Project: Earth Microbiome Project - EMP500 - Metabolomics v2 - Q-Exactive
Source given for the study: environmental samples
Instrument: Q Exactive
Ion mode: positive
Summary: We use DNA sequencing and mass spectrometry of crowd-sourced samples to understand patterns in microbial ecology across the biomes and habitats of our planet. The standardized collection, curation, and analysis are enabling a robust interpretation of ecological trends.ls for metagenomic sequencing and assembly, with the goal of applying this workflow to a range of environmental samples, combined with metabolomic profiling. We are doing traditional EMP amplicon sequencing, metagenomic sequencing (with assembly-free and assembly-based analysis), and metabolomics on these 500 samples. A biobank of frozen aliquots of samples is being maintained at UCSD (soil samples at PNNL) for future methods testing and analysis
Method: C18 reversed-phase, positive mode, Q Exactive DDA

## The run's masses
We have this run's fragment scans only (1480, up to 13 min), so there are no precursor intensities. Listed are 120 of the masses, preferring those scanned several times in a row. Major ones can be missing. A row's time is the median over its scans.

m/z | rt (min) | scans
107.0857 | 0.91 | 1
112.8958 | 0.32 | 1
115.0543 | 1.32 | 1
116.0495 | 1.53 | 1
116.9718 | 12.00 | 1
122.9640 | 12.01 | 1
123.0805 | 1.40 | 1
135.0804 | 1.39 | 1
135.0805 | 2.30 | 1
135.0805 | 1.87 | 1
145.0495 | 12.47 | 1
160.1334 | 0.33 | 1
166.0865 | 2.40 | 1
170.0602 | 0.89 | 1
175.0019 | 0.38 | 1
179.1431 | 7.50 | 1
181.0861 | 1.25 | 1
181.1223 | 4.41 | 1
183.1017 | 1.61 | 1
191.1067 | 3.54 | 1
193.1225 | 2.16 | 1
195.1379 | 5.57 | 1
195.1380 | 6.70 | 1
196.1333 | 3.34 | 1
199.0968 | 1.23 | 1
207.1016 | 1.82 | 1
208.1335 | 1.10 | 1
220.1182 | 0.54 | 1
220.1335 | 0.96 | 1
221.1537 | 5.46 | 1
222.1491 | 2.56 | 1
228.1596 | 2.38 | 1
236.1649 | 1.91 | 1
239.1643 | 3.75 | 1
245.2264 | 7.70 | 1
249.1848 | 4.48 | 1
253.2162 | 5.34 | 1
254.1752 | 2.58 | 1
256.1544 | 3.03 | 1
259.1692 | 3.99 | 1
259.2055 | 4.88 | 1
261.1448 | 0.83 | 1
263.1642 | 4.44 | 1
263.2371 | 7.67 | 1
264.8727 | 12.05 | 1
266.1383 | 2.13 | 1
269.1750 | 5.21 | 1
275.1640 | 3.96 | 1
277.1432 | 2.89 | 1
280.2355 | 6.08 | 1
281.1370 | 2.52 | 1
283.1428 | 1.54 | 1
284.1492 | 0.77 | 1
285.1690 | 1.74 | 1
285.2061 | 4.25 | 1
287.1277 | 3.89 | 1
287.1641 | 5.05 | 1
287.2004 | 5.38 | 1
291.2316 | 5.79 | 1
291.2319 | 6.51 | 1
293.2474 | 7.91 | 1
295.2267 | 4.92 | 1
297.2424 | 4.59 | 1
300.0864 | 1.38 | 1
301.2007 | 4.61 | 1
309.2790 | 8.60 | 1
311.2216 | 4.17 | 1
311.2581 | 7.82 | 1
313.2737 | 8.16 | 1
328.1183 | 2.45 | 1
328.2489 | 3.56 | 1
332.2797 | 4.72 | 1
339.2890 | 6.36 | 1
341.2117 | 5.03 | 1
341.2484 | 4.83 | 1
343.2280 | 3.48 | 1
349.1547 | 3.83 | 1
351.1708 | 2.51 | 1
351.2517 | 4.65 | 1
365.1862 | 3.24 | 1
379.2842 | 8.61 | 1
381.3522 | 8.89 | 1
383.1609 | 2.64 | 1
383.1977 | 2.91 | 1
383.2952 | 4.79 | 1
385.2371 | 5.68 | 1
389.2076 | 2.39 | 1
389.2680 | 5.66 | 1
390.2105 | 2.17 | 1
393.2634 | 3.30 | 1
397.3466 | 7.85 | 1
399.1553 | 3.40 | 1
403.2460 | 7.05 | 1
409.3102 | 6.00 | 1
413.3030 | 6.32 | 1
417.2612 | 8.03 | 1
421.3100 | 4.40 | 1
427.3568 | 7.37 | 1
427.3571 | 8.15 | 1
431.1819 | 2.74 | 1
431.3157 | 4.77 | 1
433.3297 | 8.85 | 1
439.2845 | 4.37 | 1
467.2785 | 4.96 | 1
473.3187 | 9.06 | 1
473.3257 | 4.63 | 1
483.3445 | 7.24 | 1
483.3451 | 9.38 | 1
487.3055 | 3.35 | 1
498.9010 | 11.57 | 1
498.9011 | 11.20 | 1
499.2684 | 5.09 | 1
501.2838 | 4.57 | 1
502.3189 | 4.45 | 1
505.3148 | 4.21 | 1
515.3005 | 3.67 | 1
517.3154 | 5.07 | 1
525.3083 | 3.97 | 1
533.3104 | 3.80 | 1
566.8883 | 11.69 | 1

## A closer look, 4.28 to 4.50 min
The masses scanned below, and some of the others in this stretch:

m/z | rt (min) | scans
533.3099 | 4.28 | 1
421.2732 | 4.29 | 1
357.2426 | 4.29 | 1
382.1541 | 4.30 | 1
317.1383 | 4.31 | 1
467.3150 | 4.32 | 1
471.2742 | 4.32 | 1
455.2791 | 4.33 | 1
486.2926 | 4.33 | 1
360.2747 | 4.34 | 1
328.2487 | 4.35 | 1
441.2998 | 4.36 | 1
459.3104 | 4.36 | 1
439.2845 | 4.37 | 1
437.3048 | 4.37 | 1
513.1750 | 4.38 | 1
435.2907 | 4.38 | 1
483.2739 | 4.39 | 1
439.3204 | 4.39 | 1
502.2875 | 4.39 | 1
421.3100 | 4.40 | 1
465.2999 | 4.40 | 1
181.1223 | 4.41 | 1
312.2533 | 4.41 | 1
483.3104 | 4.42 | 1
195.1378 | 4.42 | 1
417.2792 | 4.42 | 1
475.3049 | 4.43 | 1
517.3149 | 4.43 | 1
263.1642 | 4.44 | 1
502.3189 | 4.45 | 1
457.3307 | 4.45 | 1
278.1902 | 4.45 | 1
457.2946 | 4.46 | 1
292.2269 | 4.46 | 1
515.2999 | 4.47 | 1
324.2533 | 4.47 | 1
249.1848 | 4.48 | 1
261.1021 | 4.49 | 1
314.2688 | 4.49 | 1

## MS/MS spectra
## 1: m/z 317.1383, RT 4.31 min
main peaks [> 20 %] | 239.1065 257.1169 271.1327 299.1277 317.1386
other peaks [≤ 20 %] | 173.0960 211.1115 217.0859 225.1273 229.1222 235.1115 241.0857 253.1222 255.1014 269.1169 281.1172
Likely formula C18H20O5 ([M+H]+, ion C18H21O5+).
Structure candidates for C18H20O5 [M+H]+, most likely first:
Laurycolactone B, CC1=CC(=O)C2(C)C1=CC(=O)C1(C)C3C(=O)OC(C3C)C(O)C21, p=0.09
Lentinellic acid, CC1(C)CC2C3OC(=O)C(C(=O)O)=CC3=C3C(=O)CC3(C)C2C1, p=0.04
not listed, p=0.87
Assigned peaks:
173.0960: C12H13O+
211.1115: C15H15O+
217.0859: C13H13O3+
225.1273: C16H17O+ (C2H4O4 lost)
229.1222: C15H17O2+ (C3H4O3 lost)
235.1115: C17H15O+
239.1065: C16H15O2+ (C2H6O3 lost)
241.0857: C15H13O3+ (C3H8O2 lost)
253.1222: C17H17O2+ (CH2O2 + H2O lost)
255.1014: C16H15O3+ (C2H6O2 lost)
257.1169: C16H17O3+ (C2H4O2 lost)
269.1169: C17H17O3+ (CH4O2 lost)
271.1327: C17H19O3+ (CH2O2 lost)
281.1172: C18H17O3+ (2 H2O lost)
299.1277: C18H19O4+ (H2O lost)
317.1386: C18H21O5+ precursor

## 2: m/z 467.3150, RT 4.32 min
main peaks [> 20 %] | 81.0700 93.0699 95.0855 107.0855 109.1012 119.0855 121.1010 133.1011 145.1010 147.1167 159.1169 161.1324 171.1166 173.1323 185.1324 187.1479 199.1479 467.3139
The ion is C30H43O4+. Class: Prenol lipids.
Assigned peaks:
81.0700: C6H9+
93.0699: C7H9+
95.0855: C7H11+
107.0855: C8H11+
109.1012: C8H13+
119.0855: C9H11+
171.1166: C13H15+
185.1324: C14H17+
187.1479: C14H19+
199.1479: C15H19+
467.3139: C30H43O4+ precursor

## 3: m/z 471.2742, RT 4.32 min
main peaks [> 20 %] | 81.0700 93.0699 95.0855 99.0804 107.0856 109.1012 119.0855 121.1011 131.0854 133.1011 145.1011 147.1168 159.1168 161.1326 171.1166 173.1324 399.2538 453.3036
The ion is C28H39O6+.
Assigned peaks:
81.0700: C6H9+
93.0699: C7H9+
95.0855: C7H11+
99.0804: C6H11O+
107.0856: C8H11+
109.1012: C8H13+
119.0855: C9H11+
171.1166: C13H15+
399.2538: C25H35O4+ (C3H4O2 lost)

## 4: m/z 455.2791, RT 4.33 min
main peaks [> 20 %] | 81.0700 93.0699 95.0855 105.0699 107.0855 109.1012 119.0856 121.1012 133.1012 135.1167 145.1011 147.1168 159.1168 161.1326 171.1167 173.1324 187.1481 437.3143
Best ion formula, uncertain: C28H39O5+.
Assigned peaks:
81.0700: C6H9+
93.0699: C7H9+
95.0855: C7H11+
105.0699: C8H9+
107.0855: C8H11+
109.1012: C8H13+
119.0856: C9H11+
171.1167: C13H15+
187.1481: C14H19+

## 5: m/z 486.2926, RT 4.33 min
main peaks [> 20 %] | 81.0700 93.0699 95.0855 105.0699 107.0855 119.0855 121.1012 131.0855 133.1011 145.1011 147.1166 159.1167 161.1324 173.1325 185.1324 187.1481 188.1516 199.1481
Best ion formula, uncertain: C29H41O6+. What was isolated is the M+1 isotope of that ion.

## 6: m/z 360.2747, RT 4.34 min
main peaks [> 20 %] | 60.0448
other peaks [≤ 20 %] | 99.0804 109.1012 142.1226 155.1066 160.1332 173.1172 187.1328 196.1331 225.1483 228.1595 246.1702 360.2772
Likely formula C19H37NO5 ([M+H]+, ion C19H38NO5+).
Assigned peaks:
60.0448: C2H6NO+
99.0804: C6H11O+
109.1012: C8H13+
142.1226: C8H16NO+
155.1066: C9H15O2+
160.1332: C8H18NO2+
187.1328: C10H19O3+
196.1331: C11H18NO2+
228.1595: C12H22NO3+
246.1702: C12H24NO4+
360.2772: C19H38NO5+ precursor

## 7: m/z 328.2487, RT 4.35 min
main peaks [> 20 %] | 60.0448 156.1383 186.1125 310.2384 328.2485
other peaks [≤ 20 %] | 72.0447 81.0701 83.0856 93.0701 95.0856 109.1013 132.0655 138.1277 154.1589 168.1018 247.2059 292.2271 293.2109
Likely formula C18H33NO4 ([M+H]+, ion C18H34NO4+).
Assigned peaks:
60.0448: C2H6NO+
72.0447: C3H6NO+
81.0701: C6H9+
83.0856: C6H11+
93.0701: C7H9+
95.0856: C7H11+
109.1013: C8H13+
132.0655: C5H10NO3+
138.1277: C9H16N+
154.1589: C10H20N+
156.1383: C9H18NO+
168.1018: C9H14NO2+
186.1125: C9H16NO3+
247.2059: C17H27O+
292.2271: C18H30NO2+ (2 H2O lost)
293.2109: C18H29O3+ (H2O + NH3 lost)
310.2384: C18H32NO3+ (H2O lost)
328.2485: C18H34NO4+ precursor

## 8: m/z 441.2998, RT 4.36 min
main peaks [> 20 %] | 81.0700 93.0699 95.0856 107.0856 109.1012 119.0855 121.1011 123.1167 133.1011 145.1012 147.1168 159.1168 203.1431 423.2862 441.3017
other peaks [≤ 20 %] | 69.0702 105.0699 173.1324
The ion is C28H41O4+.
Assigned peaks:
69.0702: C5H9+
81.0700: C6H9+
93.0699: C7H9+
95.0856: C7H11+
105.0699: C8H9+
107.0856: C8H11+
109.1012: C8H13+
119.0855: C9H11+
203.1431: C14H19O+
441.3017: C28H41O4+ precursor

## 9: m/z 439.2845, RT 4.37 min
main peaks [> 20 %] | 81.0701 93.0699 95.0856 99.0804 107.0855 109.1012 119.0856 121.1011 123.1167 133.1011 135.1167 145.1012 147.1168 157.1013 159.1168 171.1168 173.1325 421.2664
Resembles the [M+H]+ spectrum of a known compound (CC1(C(=O)O)CCC2(C)CCC3(C)C(=C2C1)CC(=O)C1C2(C)CCC(=O)C(C)(C)C2CCC13C, m/z 469.3312); the precursor differs by -C2H6. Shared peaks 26, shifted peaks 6. Formula C28H38O4, [M+H]+. The link is tentative.
Assigned peaks:
81.0701: C6H9+
93.0699: C7H9+
95.0856: C7H11+
107.0855: C8H11+
109.1012: C8H13+
119.0856: C9H11+
171.1168: C13H15+

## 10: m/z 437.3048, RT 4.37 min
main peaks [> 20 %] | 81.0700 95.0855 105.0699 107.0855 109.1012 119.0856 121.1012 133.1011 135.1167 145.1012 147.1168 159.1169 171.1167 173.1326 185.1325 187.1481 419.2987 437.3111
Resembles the [M+H-H2O]+ spectrum of enoxolone (CC1(C(=O)O)CCC2(C)CCC3(C)C(=CC(=O)C4C5(C)CCC(O)C(C)(C)C5CCC43C)C2C1, m/z 453.3363); the precursor differs by -CH4. (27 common, 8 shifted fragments) Ion formula C29H41O3+. The formula is firmer than the structure.
Assigned peaks:
81.0700: C6H9+
95.0855: C7H11+
105.0699: C8H9+
107.0855: C8H11+
109.1012: C8H13+
119.0856: C9H11+
171.1167: C13H15+
185.1325: C14H17+
187.1481: C14H19+

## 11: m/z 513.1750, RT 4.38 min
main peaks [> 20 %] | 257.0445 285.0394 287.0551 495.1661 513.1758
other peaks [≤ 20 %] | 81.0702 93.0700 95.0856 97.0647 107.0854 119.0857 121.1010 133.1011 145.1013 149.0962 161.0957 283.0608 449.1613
Best ion formula, uncertain: C27H29O10+.
Assigned peaks:
81.0702: C6H9+
93.0700: C7H9+
95.0856: C7H11+
97.0647: C6H9O+
107.0854: C8H11+
119.0857: C9H11+
149.0962: C10H13O+
161.0957: C11H13O+
257.0445: C14H9O5+
283.0608: C16H11O5+
285.0394: C15H9O6+
287.0551: C15H11O6+
449.1613: C26H25O7+ (CH2O2 + H2O lost)
495.1661: C27H27O9+ (H2O lost)
513.1758: C27H29O10+ precursor

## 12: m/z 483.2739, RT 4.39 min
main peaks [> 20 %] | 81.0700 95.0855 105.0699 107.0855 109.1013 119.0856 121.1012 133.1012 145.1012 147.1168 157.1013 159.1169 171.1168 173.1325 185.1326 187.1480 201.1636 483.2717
Best ion formula, uncertain: C29H39O6+.
Assigned peaks:
81.0700: C6H9+
95.0855: C7H11+
105.0699: C8H9+
107.0855: C8H11+
109.1013: C8H13+
119.0856: C9H11+
171.1168: C13H15+
185.1326: C14H17+
187.1480: C14H19+
201.1636: C15H21+
483.2717: C29H39O6+ precursor

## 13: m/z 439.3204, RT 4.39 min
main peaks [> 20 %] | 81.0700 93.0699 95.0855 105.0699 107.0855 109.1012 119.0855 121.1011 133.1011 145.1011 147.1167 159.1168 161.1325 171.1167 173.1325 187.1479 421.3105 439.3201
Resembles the [M+H-H2O]+ spectrum of enoxolone (CC1(C(=O)O)CCC2(C)CCC3(C)C(=CC(=O)C4C5(C)CCC(O)C(C)(C)C5CCC43C)C2C1, m/z 453.3363); the precursor differs by -CH2. 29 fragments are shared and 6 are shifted. That gives C29H43O3+. The link is tentative.
Assigned peaks:
81.0700: C6H9+
93.0699: C7H9+
95.0855: C7H11+
105.0699: C8H9+
107.0855: C8H11+
109.1012: C8H13+
119.0855: C9H11+
171.1167: C13H15+
187.1479: C14H19+
421.3105: C29H41O2+ (H2O lost)
439.3201: C29H43O3+ precursor

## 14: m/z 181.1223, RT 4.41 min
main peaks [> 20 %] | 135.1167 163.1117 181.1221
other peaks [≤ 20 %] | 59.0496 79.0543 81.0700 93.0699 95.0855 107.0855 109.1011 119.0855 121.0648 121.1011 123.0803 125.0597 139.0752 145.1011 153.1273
[M+H]+ of Dihydroactinidiolide (C11H16O2); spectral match. CC1(C)CCCC2(C)OC(=O)C=C12. Compound class: Organoheterocyclic compounds > Benzofurans.
Assigned peaks:
59.0496: C3H7O+
79.0543: C6H7+
81.0700: C6H9+
93.0699: C7H9+ (C4H8O2 lost)
95.0855: C7H11+ (C4H6O2 lost)
107.0855: C8H11+ (C3H6O2 lost)
109.1011: C8H13+ (C3H4O2 lost)
119.0855: C9H11+ (C2H6O2 lost)
121.0648: C8H9O+ (C3H8O lost)
125.0597: C7H9O2+ (C4H8 lost)
139.0752: C8H11O2+ (C3H6 lost)
153.1273: C10H17O+ (CO lost)
163.1117: C11H15O+ (H2O lost)
181.1221: C11H17O2+ precursor

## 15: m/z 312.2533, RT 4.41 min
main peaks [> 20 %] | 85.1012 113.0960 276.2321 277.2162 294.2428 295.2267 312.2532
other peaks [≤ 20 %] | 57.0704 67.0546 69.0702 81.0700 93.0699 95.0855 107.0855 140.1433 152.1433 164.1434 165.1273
The ion is C18H34NO3+.
Assigned peaks:
57.0704: C4H9+
67.0546: C5H7+
69.0702: C5H9+
81.0700: C6H9+
85.1012: C6H13+
93.0699: C7H9+
95.0855: C7H11+
107.0855: C8H11+
113.0960: C7H13O+
140.1433: C9H18N+
152.1433: C10H18N+
164.1434: C11H18N+
165.1273: C11H17O+
276.2321: C18H30NO+ (2 H2O lost)
277.2162: C18H29O2+ (H2O + NH3 lost)
294.2428: C18H32NO2+ (H2O lost)
295.2267: C18H31O3+ (NH3 lost)
312.2532: C18H34NO3+ precursor

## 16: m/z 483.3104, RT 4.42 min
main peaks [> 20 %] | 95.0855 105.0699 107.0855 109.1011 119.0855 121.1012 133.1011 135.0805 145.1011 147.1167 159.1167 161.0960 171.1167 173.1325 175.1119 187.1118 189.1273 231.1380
Best ion formula, uncertain: C30H43O5+.
Assigned peaks:
95.0855: C7H11+
105.0699: C8H9+
107.0855: C8H11+
109.1011: C8H13+
119.0855: C9H11+
161.0960: C11H13O+
171.1167: C13H15+
175.1119: C12H15O+
187.1118: C13H15O+
189.1273: C13H17O+
231.1380: C15H19O2+

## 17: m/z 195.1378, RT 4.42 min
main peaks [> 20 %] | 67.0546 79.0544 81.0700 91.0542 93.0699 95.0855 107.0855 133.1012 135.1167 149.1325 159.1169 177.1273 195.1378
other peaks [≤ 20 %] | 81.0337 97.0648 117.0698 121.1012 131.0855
The ion is C12H19O2+.
Assigned peaks:
67.0546: C5H7+
79.0544: C6H7+
81.0337: C5H5O+
81.0700: C6H9+
91.0542: C7H7+
93.0699: C7H9+
95.0855: C7H11+
97.0648: C6H9O+ (C6H10O lost)
107.0855: C8H11+ (C4H8O2 lost)
117.0698: C9H9+
149.1325: C11H17+ (CH2O2 lost)
177.1273: C12H17O+ (H2O lost)
195.1378: C12H19O2+ precursor

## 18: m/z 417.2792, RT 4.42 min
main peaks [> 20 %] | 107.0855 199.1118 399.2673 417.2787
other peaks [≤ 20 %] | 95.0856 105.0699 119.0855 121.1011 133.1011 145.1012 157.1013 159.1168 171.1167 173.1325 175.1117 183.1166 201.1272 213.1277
Best ion formula, uncertain: C29H37O2+.
Assigned peaks:
95.0856: C7H11+
105.0699: C8H9+
107.0855: C8H11+
119.0855: C9H11+
171.1167: C13H15+
175.1117: C12H15O+
183.1166: C14H15+
199.1118: C14H15O+
201.1272: C14H17O+
213.1277: C15H17O+
399.2673: C29H35O+ (H2O lost)
417.2787: C29H37O2+ precursor

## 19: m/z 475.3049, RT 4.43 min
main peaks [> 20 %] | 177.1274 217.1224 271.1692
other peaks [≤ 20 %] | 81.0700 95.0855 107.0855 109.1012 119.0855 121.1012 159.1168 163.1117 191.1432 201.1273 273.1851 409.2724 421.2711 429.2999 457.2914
Best ion formula, uncertain: C28H43O6+.
Assigned peaks:
81.0700: C6H9+
95.0855: C7H11+
107.0855: C8H11+
109.1012: C8H13+
119.0855: C9H11+
163.1117: C11H15O+
177.1274: C12H17O+
191.1432: C13H19O+
201.1273: C14H17O+
217.1224: C14H17O2+
271.1692: C18H23O2+
273.1851: C18H25O2+
409.2724: C27H37O3+
429.2999: C27H41O4+ (CH2O2 lost)

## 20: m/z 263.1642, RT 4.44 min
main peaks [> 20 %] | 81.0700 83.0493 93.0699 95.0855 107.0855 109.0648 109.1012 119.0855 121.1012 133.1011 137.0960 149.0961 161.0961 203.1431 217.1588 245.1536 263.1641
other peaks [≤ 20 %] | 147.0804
The ion is C16H23O3+.
Assigned peaks:
81.0700: C6H9+
83.0493: C5H7O+
93.0699: C7H9+
95.0855: C7H11+
107.0855: C8H11+
109.0648: C7H9O+
109.1012: C8H13+
119.0855: C9H11+
137.0960: C9H13O+
147.0804: C10H11O+
149.0961: C10H13O+
161.0961: C11H13O+
203.1431: C14H19O+ (C2H4O2 lost)
217.1588: C15H21O+ (CH2O2 lost)
245.1536: C16H21O2+ (H2O lost)
263.1641: C16H23O3+ precursor

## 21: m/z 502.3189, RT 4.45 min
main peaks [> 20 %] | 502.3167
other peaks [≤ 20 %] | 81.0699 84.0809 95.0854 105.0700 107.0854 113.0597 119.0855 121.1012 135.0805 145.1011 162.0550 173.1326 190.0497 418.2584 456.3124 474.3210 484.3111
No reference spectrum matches. Formula: undetermined. Precursor loses CH2O2 to 456.3124. Fragments with one fitting formula: 119.0855 C9H11+, 113.0597 C6H9O2+, 107.0854 C8H11+, 105.0700 C8H9+, 95.0854 C7H11+, 84.0809 C5H10N+, 81.0699 C6H9+. Commonly read as 84.0809 (lysine or pipecolate immonium), though other structures fit.

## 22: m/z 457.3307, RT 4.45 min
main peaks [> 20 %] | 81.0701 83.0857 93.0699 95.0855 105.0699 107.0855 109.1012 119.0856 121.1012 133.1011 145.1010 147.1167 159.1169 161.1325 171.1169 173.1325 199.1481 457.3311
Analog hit: Orbifomitellic acid | CC(C)=CCCC(C)C1CCC2(C)C3=C(CCC12C)C1(C)CCC(O)C(C)(C(=O)O)C1CC3=O | [M+H]+ | delta -14.0157 | -CH2. 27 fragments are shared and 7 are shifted. Ion C29H45O4+, neutral C29H44O4. The formula is firmer than the structure.
Assigned peaks:
93.0699: C7H9+
95.0855: C7H11+
105.0699: C8H9+
107.0855: C8H11+
109.1012: C8H13+
119.0856: C9H11+
171.1169: C13H15+
199.1481: C15H19+
457.3311: C29H45O4+ precursor

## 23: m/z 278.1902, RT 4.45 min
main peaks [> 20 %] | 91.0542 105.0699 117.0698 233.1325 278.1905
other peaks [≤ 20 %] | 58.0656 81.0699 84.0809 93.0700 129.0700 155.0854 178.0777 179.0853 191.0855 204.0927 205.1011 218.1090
C20H23N, seen as [M+H]+. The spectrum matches Amitriptyline, CN(C)CCC=C1c2ccccc2CCc2ccccc21 (MSI level 2). Belongs to Benzenoids / Dibenzocycloheptenes.
Assigned peaks:
58.0656: C3H8N+ dimethyliminium
84.0809: C5H10N+
91.0542: C7H7+ benzyl/tropylium
105.0699: C8H9+
117.0698: C9H9+
129.0700: C10H9+
155.0854: C12H11+
179.0853: C14H11+ (C6H13N lost)
191.0855: C15H11+ (C5H13N lost)
205.1011: C16H13+ from *C=C1c2ccccc2CCc2ccccc21
218.1090: C17H14+•
233.1325: C18H17+ (C2H7N lost)
278.1905: C20H24N+ precursor

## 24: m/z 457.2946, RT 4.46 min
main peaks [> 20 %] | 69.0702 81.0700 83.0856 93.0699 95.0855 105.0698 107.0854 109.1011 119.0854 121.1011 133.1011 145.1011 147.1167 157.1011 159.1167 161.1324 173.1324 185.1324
The ion is C28H41O5+.
Assigned peaks:
69.0702: C5H9+
81.0700: C6H9+
83.0856: C6H11+
93.0699: C7H9+
95.0855: C7H11+
105.0698: C8H9+
107.0854: C8H11+
109.1011: C8H13+
119.0854: C9H11+
185.1324: C14H17+

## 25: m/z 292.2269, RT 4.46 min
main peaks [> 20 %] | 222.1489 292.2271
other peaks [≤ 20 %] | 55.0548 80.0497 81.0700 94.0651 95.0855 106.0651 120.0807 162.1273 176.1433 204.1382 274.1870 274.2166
The ion is C18H30NO2+.
Assigned peaks:
55.0548: C4H7+
80.0497: C5H6N+
81.0700: C6H9+
94.0651: C6H8N+
95.0855: C7H11+
106.0651: C7H8N+
120.0807: C8H10N+
162.1273: C11H16N+
176.1433: C12H18N+
204.1382: C13H18NO+ (C5H12O lost)
222.1489: C13H20NO2+ (C5H10 lost)
274.2166: C18H28NO+ (H2O lost)
292.2271: C18H30NO2+ precursor

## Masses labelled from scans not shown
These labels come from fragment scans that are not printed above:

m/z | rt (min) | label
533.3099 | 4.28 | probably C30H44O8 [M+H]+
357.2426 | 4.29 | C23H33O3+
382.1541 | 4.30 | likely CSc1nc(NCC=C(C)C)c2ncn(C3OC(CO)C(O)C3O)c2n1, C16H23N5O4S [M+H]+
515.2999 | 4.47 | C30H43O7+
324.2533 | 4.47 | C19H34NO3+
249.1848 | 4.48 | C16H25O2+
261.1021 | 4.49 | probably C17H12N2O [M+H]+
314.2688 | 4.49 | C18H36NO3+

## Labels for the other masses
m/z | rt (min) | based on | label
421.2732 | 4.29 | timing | probably [M+H-H2O]+ of the molecule that gives 439.2845 (C28H38O4)
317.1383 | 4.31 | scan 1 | probably C18H20O5 [M+H]+
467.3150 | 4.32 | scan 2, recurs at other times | C30H43O4+ (perhaps background, or a peak's tail)
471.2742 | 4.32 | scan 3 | C28H39O6+
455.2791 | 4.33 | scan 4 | tentatively C28H39O5+
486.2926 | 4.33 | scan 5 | perhaps an isotope peak of C29H41O6+
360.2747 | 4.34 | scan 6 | probably C19H37NO5 [M+H]+
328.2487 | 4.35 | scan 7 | probably C18H33NO4 [M+H]+
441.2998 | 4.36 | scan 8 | C28H41O4+
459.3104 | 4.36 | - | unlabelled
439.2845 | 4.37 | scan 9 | probably C28H38O4 [M+H]+
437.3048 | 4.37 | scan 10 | C29H41O3+
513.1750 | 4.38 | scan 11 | tentatively C27H29O10+
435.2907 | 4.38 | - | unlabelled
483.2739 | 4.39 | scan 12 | tentatively C29H39O6+
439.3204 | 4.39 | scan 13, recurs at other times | C29H43O3+ (perhaps background, or a peak's tail)
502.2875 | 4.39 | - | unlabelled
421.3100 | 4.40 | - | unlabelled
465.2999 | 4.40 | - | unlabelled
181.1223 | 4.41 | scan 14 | putatively Dihydroactinidiolide, C11H16O2 [M+H]+
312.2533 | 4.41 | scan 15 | C18H34NO3+
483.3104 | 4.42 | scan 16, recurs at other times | tentatively C30H43O5+ (perhaps background, or a peak's tail)
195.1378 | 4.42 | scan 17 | C12H19O2+
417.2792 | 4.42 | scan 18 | tentatively C29H37O2+
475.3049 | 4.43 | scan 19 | tentatively C28H43O6+
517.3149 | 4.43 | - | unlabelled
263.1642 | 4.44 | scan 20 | C16H23O3+
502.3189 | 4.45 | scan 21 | unlabelled
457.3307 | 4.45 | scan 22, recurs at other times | probably C29H44O4 [M+H]+ (perhaps background, or a peak's tail)
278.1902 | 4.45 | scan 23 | putatively Amitriptyline, C20H23N [M+H]+
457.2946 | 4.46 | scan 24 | C28H41O5+
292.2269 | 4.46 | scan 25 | C18H30NO2+

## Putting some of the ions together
- At 4.37 min, 2 masses probably come from one molecule, C28H38O4: 439.2845 [M+H]+ and 421.2732 [M+H-H2O]+.